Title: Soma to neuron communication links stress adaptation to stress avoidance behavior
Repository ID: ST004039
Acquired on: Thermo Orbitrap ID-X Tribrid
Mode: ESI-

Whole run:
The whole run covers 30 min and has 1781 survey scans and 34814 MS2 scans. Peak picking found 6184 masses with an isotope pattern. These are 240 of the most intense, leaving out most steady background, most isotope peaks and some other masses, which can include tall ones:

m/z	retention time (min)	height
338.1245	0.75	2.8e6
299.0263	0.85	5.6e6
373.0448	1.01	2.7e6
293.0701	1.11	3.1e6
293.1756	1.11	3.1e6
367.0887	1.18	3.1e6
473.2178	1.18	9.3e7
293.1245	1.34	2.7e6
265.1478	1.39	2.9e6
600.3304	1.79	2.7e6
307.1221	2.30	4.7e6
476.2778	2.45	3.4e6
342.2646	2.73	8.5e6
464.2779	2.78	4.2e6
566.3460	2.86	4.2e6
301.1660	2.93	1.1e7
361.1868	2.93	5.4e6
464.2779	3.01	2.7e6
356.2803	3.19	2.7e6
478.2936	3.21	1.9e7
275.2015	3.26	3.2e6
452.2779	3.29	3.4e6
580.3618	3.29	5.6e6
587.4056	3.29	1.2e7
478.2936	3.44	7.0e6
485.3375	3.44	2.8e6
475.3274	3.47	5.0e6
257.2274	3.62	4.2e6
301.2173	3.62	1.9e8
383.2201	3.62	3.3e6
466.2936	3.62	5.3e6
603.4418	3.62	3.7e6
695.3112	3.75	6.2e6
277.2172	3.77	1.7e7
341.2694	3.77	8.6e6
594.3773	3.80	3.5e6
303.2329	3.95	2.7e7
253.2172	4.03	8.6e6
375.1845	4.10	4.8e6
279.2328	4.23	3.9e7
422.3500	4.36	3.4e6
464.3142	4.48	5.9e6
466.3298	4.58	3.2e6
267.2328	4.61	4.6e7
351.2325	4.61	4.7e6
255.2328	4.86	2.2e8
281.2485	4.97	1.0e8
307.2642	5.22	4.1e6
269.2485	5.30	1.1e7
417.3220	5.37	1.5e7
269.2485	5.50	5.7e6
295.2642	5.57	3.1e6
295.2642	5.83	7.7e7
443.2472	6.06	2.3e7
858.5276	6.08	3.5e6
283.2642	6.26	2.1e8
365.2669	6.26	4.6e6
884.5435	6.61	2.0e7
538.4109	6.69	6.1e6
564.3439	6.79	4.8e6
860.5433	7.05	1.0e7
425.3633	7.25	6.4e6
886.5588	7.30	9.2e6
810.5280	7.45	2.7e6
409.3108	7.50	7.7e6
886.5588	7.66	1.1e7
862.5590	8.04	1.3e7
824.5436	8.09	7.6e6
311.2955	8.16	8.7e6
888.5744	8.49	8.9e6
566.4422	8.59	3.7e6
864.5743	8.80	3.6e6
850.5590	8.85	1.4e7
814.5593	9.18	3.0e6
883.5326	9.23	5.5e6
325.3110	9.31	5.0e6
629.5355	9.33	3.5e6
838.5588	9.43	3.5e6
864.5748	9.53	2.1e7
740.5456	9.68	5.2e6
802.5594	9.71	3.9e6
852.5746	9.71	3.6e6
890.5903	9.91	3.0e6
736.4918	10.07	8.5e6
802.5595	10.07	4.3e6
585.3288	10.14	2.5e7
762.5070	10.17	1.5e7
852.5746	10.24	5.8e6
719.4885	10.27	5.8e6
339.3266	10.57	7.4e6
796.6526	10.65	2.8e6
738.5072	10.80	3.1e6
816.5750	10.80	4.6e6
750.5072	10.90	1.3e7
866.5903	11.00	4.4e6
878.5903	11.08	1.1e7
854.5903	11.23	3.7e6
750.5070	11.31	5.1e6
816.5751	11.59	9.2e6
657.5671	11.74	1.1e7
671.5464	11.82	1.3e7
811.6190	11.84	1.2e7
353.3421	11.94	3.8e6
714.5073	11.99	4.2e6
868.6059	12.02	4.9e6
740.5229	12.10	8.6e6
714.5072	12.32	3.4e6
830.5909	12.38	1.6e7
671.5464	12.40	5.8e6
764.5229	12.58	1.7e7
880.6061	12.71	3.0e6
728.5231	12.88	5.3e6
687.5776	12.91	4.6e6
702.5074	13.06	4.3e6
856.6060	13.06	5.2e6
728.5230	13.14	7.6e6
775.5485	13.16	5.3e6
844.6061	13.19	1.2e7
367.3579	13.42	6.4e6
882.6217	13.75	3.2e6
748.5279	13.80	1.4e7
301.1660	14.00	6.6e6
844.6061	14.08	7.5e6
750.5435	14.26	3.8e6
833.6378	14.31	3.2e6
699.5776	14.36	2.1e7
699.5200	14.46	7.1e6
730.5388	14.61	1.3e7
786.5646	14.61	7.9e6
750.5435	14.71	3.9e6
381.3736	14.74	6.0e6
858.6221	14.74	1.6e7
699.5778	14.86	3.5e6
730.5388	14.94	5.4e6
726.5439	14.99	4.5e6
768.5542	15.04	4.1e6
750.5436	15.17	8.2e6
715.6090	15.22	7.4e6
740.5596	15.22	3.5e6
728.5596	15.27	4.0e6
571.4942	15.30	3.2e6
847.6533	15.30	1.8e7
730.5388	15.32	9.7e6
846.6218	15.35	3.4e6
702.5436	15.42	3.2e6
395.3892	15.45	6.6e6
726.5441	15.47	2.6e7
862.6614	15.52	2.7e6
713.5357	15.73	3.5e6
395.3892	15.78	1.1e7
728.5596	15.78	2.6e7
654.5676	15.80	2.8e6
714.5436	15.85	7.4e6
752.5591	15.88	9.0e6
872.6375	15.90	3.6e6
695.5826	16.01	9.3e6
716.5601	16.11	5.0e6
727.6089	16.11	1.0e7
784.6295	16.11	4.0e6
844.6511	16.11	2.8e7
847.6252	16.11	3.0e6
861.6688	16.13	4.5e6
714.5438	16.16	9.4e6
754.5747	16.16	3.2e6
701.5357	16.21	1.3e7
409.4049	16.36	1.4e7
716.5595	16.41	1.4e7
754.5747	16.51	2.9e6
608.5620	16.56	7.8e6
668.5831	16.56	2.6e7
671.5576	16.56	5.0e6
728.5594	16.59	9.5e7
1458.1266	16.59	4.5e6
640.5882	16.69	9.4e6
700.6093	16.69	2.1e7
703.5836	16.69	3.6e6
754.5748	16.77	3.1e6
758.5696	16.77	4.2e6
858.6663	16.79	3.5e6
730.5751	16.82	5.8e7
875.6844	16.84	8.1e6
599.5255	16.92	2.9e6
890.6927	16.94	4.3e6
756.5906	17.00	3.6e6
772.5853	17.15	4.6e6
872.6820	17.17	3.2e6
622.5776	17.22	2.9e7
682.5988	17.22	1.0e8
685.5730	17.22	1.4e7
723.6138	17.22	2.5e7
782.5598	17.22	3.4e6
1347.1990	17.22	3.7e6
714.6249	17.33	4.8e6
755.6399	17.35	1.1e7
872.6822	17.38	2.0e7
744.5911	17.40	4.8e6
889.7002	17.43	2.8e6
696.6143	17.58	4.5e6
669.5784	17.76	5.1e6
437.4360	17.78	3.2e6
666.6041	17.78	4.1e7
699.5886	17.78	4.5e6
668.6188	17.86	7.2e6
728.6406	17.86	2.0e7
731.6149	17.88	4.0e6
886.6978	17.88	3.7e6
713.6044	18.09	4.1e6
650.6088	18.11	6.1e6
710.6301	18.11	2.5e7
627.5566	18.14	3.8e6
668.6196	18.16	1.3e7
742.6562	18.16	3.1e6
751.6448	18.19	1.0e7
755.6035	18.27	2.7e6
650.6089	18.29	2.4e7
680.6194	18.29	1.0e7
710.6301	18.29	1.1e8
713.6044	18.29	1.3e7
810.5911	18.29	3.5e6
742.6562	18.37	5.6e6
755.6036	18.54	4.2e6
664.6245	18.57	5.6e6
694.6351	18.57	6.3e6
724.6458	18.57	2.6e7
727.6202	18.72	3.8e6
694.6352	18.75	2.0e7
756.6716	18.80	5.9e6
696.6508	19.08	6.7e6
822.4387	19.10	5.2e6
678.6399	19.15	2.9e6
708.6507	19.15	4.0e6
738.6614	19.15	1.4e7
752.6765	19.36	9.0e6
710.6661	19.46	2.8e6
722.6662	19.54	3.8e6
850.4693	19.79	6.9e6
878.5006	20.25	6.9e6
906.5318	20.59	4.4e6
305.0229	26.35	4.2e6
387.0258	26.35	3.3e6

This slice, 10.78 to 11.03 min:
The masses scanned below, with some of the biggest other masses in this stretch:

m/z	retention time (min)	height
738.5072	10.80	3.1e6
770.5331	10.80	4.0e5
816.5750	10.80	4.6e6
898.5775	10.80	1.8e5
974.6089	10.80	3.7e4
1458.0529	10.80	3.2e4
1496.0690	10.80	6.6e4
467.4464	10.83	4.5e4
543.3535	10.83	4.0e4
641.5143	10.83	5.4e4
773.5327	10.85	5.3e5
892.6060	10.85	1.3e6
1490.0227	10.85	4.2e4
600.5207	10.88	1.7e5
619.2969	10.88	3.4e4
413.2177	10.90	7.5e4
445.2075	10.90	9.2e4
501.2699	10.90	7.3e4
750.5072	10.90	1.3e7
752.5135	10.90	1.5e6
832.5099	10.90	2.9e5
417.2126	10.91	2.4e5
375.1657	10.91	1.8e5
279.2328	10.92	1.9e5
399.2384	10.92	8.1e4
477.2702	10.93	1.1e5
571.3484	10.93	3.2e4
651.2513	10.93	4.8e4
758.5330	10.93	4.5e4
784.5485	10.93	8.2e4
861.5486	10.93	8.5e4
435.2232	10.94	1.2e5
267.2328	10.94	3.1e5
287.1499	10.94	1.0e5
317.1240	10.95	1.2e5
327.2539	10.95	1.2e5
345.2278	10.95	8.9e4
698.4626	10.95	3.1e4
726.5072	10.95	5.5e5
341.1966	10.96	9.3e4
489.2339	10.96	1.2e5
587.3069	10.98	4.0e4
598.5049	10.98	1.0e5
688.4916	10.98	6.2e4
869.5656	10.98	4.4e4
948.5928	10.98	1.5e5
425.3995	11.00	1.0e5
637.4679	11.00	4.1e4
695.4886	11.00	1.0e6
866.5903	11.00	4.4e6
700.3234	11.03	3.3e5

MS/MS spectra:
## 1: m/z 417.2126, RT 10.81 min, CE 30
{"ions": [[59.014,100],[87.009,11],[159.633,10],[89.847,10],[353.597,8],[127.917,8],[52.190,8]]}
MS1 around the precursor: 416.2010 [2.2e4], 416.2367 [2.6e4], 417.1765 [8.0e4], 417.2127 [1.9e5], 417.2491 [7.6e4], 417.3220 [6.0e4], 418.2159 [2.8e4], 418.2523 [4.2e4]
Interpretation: Peaks explained: 87.009 C3H3O3-, 59.014 C2H3O2-. Ion formula probably C20H33O9-. (p = 0.85) The spectrum may be mixed.

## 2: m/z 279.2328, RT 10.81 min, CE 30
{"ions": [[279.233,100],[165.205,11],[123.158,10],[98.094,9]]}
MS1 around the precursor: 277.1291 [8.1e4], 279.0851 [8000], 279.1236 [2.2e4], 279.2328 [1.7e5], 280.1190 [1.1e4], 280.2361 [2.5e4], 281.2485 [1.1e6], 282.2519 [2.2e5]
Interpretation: Ion formula probably C18H31O2-. This ion alone may not settle the call.

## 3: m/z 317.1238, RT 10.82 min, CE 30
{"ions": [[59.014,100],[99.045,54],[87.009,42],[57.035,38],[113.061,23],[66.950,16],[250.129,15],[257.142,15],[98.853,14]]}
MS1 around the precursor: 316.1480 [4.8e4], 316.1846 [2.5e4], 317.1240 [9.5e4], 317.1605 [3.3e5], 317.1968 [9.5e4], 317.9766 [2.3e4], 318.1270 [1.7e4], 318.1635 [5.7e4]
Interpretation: Ion formula probably C14H21O8-. (p = 0.57) The spectrum may be mixed.

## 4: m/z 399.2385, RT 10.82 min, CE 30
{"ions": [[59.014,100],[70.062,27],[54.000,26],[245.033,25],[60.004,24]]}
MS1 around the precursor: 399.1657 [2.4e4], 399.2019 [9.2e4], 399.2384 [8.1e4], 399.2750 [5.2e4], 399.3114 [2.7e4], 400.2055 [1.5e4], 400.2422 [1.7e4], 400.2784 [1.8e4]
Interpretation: Composition C21H35O7-; not identified further. Much of the strong signal is not assigned to this ion. The spectrum may be mixed.

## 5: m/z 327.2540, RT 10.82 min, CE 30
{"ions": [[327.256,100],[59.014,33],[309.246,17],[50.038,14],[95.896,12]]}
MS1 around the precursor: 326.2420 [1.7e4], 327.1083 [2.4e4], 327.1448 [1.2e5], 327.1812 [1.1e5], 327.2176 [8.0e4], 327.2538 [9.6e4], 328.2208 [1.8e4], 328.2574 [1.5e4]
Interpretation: Composition C19H35O4-; not identified further. The spectrum may be mixed.

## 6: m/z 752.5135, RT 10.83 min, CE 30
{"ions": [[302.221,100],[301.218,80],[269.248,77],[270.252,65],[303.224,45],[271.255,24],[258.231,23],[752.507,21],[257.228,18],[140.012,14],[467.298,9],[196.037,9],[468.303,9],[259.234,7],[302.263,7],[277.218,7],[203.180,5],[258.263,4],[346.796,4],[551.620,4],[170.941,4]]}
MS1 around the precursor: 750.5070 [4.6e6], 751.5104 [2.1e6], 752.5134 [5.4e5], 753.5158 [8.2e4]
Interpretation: Ion formula probably C42H73NO8P-. The selected precursor is its M+2 isotope peak. (p = 0.75)

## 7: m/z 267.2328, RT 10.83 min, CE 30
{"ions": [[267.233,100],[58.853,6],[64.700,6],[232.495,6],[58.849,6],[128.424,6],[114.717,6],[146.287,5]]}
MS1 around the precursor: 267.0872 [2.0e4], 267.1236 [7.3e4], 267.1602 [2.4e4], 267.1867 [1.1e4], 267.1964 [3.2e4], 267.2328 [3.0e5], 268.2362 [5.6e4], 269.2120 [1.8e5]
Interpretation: Ion formula probably C17H31O2-. This ion alone may not settle the call.

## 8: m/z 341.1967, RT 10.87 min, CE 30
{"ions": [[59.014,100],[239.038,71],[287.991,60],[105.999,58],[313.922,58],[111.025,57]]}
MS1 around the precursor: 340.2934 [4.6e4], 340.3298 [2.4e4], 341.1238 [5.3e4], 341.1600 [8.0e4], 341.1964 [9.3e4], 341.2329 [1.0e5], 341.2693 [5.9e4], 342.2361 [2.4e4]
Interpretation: Ion formula probably C18H29O6-. This scan alone may not settle the call. The spectrum may be mixed.

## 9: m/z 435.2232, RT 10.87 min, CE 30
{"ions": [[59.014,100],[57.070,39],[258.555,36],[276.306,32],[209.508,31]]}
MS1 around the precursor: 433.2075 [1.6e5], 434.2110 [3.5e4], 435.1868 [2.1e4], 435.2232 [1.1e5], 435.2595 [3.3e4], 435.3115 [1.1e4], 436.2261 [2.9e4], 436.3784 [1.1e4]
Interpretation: Fragment formulas: 59.014 C2H3O2-, 57.070 C4H9-. Ion formula probably C20H35O10-. (p = 0.79)

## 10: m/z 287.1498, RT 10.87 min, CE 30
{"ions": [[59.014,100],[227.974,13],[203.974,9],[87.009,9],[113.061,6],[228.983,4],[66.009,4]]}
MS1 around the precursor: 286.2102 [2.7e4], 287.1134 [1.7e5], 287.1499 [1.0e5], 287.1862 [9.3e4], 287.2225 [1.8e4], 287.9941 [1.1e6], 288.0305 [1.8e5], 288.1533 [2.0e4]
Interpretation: Ion formula probably C14H23O6-. (p = 0.57) The spectrum may be mixed.

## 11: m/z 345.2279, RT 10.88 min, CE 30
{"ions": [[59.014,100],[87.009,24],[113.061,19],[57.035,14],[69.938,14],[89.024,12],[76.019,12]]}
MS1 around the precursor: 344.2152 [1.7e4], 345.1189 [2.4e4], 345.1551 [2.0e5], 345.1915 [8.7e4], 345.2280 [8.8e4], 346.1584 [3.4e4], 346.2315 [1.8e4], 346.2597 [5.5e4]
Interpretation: Peaks explained: 87.009 C3H3O3-, 59.014 C2H3O2-. Ion formula probably C18H33O6-. (p = 0.85) The spectrum may be mixed.

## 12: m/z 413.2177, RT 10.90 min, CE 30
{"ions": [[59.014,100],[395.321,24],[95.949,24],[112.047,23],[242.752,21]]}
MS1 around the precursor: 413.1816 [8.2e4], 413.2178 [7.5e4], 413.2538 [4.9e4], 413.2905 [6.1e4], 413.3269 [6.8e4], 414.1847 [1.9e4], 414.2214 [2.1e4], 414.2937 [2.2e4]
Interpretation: Ion formula probably C21H33O8-. (p = 0.64) The spectrum may be mixed.

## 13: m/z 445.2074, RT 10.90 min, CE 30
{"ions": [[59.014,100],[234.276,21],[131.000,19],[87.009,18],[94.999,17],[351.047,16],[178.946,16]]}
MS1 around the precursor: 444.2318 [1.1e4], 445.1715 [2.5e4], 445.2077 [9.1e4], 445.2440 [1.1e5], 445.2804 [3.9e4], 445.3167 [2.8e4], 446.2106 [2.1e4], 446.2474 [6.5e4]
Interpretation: Ion formula probably C21H33O10-. This scan alone may not settle the call. (p = 0.77) The spectrum may be mixed.

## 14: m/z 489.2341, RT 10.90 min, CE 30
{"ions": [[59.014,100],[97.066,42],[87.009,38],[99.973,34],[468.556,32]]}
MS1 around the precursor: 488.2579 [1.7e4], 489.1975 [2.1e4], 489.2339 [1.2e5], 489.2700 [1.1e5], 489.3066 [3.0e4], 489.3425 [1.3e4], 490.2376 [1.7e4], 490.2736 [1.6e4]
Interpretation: Ion formula probably C23H37O11-. This scan alone may not settle the call. (p = 0.71) The spectrum may be mixed.

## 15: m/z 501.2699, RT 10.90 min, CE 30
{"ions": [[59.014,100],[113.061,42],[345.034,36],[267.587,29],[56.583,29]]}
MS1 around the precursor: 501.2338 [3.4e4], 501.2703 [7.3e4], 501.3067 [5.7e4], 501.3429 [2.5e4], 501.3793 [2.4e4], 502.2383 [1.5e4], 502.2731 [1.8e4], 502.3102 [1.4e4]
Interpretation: Ion formula probably C25H41O10-. This ion alone may not settle the call. (p = 0.65) The spectrum may be mixed.

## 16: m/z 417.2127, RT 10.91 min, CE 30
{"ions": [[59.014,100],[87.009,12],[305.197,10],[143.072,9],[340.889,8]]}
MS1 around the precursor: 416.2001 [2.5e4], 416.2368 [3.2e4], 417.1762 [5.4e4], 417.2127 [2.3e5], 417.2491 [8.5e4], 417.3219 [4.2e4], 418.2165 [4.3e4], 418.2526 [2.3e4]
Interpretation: Assigned product ions: 305.197 C15H29O6-, 143.072 C7H11O3-, 87.009 C3H3O3-, 59.014 C2H3O2-. Ion formula probably C20H33O9-. (p = 0.87)

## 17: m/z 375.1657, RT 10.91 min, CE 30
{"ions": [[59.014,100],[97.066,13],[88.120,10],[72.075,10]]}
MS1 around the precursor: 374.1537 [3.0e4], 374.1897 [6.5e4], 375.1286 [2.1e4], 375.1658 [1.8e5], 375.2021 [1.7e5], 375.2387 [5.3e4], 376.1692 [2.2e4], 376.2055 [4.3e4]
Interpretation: Ion formula probably C17H27O9-. (p = 0.90) The spectrum may be mixed.

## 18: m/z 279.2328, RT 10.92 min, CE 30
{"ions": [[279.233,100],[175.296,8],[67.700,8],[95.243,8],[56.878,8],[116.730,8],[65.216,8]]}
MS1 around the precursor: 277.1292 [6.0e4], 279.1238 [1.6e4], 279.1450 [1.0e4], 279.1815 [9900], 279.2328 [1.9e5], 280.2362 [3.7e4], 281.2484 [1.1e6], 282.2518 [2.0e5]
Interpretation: Ion formula probably C18H31O2-. This scan alone may not settle the call.

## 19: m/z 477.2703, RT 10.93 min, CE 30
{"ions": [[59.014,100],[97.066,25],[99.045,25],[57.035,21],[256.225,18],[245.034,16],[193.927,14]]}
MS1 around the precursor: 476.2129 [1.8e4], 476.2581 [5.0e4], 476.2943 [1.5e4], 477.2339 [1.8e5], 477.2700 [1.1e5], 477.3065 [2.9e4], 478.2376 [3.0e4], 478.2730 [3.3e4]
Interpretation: Ion formula probably C23H41O10-. This ion alone may not settle the call. (p = 0.70) The spectrum may be mixed.

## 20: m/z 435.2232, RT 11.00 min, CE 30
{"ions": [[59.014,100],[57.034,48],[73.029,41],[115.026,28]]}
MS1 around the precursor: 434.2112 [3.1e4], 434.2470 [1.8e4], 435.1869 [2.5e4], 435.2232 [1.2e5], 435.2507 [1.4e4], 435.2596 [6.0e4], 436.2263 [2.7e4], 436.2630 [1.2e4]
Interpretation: Fragments: 59.014 C2H3O2-, 57.034 C3H5O-. Composition C20H35O10-; not identified further. (p = 0.93)

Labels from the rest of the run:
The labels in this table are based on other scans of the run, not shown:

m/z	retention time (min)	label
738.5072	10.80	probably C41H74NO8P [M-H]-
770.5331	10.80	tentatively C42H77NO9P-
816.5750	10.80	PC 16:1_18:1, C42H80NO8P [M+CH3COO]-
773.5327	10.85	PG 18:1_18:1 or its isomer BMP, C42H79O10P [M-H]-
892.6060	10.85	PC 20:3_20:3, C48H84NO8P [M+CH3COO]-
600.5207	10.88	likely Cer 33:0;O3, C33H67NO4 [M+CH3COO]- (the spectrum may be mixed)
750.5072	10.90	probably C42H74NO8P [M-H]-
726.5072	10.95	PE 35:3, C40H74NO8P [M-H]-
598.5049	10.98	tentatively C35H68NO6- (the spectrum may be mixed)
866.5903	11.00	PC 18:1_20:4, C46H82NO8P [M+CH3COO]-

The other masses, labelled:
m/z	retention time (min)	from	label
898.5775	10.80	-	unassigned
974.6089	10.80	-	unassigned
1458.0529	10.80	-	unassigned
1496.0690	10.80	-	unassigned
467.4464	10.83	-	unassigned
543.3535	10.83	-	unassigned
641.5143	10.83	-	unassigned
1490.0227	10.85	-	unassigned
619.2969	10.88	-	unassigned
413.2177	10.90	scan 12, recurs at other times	tentatively C21H33O8- (the spectrum may be mixed) (perhaps background, or a peak's tail)
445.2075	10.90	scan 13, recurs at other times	tentatively C21H33O10- (the spectrum may be mixed) (perhaps background, or a peak's tail)
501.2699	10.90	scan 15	tentatively C25H41O10- (the spectrum may be mixed)
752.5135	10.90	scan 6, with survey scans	probably an isotope peak of 750.5072
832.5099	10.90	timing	probably [M-H+CH3COONa]- of the molecule that gives 750.5072 (C42H74NO8P)
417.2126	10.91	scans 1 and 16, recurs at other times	tentatively C20H33O9- (the spectrum may be mixed) (perhaps background, or a peak's tail)
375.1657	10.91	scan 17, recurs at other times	tentatively C17H27O9- (the spectrum may be mixed) (perhaps background, or a peak's tail)
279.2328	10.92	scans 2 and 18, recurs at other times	tentatively C18H31O2- (perhaps background, or a peak's tail)
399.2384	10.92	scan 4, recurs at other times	probably C21H35O7- (the spectrum may be mixed) (perhaps background, or a peak's tail)
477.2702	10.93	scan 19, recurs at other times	tentatively C23H41O10- (the spectrum may be mixed) (perhaps background, or a peak's tail)
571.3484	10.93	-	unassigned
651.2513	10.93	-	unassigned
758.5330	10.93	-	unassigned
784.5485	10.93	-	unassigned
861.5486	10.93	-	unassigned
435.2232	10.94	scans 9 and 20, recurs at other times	tentatively C20H35O10- (perhaps background, or a peak's tail)
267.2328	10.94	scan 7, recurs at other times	tentatively C17H31O2- (perhaps background, or a peak's tail)
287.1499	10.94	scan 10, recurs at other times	tentatively C14H23O6- (the spectrum may be mixed) (perhaps background, or a peak's tail)
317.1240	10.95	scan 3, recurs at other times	tentatively C14H21O8- (the spectrum may be mixed) (perhaps background, or a peak's tail)
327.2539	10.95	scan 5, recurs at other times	probably C19H35O4- (the spectrum may be mixed) (perhaps background, or a peak's tail)
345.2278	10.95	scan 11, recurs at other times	tentatively C18H33O6- (the spectrum may be mixed) (perhaps background, or a peak's tail)
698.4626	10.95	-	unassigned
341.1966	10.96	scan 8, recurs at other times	tentatively C18H29O6- (the spectrum may be mixed) (perhaps background, or a peak's tail)
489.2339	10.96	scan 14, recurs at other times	tentatively C23H37O11- (the spectrum may be mixed) (perhaps background, or a peak's tail)
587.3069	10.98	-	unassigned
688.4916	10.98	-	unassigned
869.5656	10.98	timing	probably [M+NO3]- of the molecule that gives 866.5903 (PC 18:1_20:4)
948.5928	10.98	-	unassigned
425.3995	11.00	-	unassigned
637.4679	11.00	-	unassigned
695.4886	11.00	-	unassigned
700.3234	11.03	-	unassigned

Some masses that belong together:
- At 10.90 min, 2 masses probably come from one molecule, C42H74NO8P: 750.5072 [M-H]- and 832.5099 [M-H+CH3COONa]-.
- At 11.00 min, 2 masses probably come from one molecule, PC 18:1_20:4 (C46H82NO8P): 866.5903 [M+CH3COO]- and 869.5656 [M+NO3]-.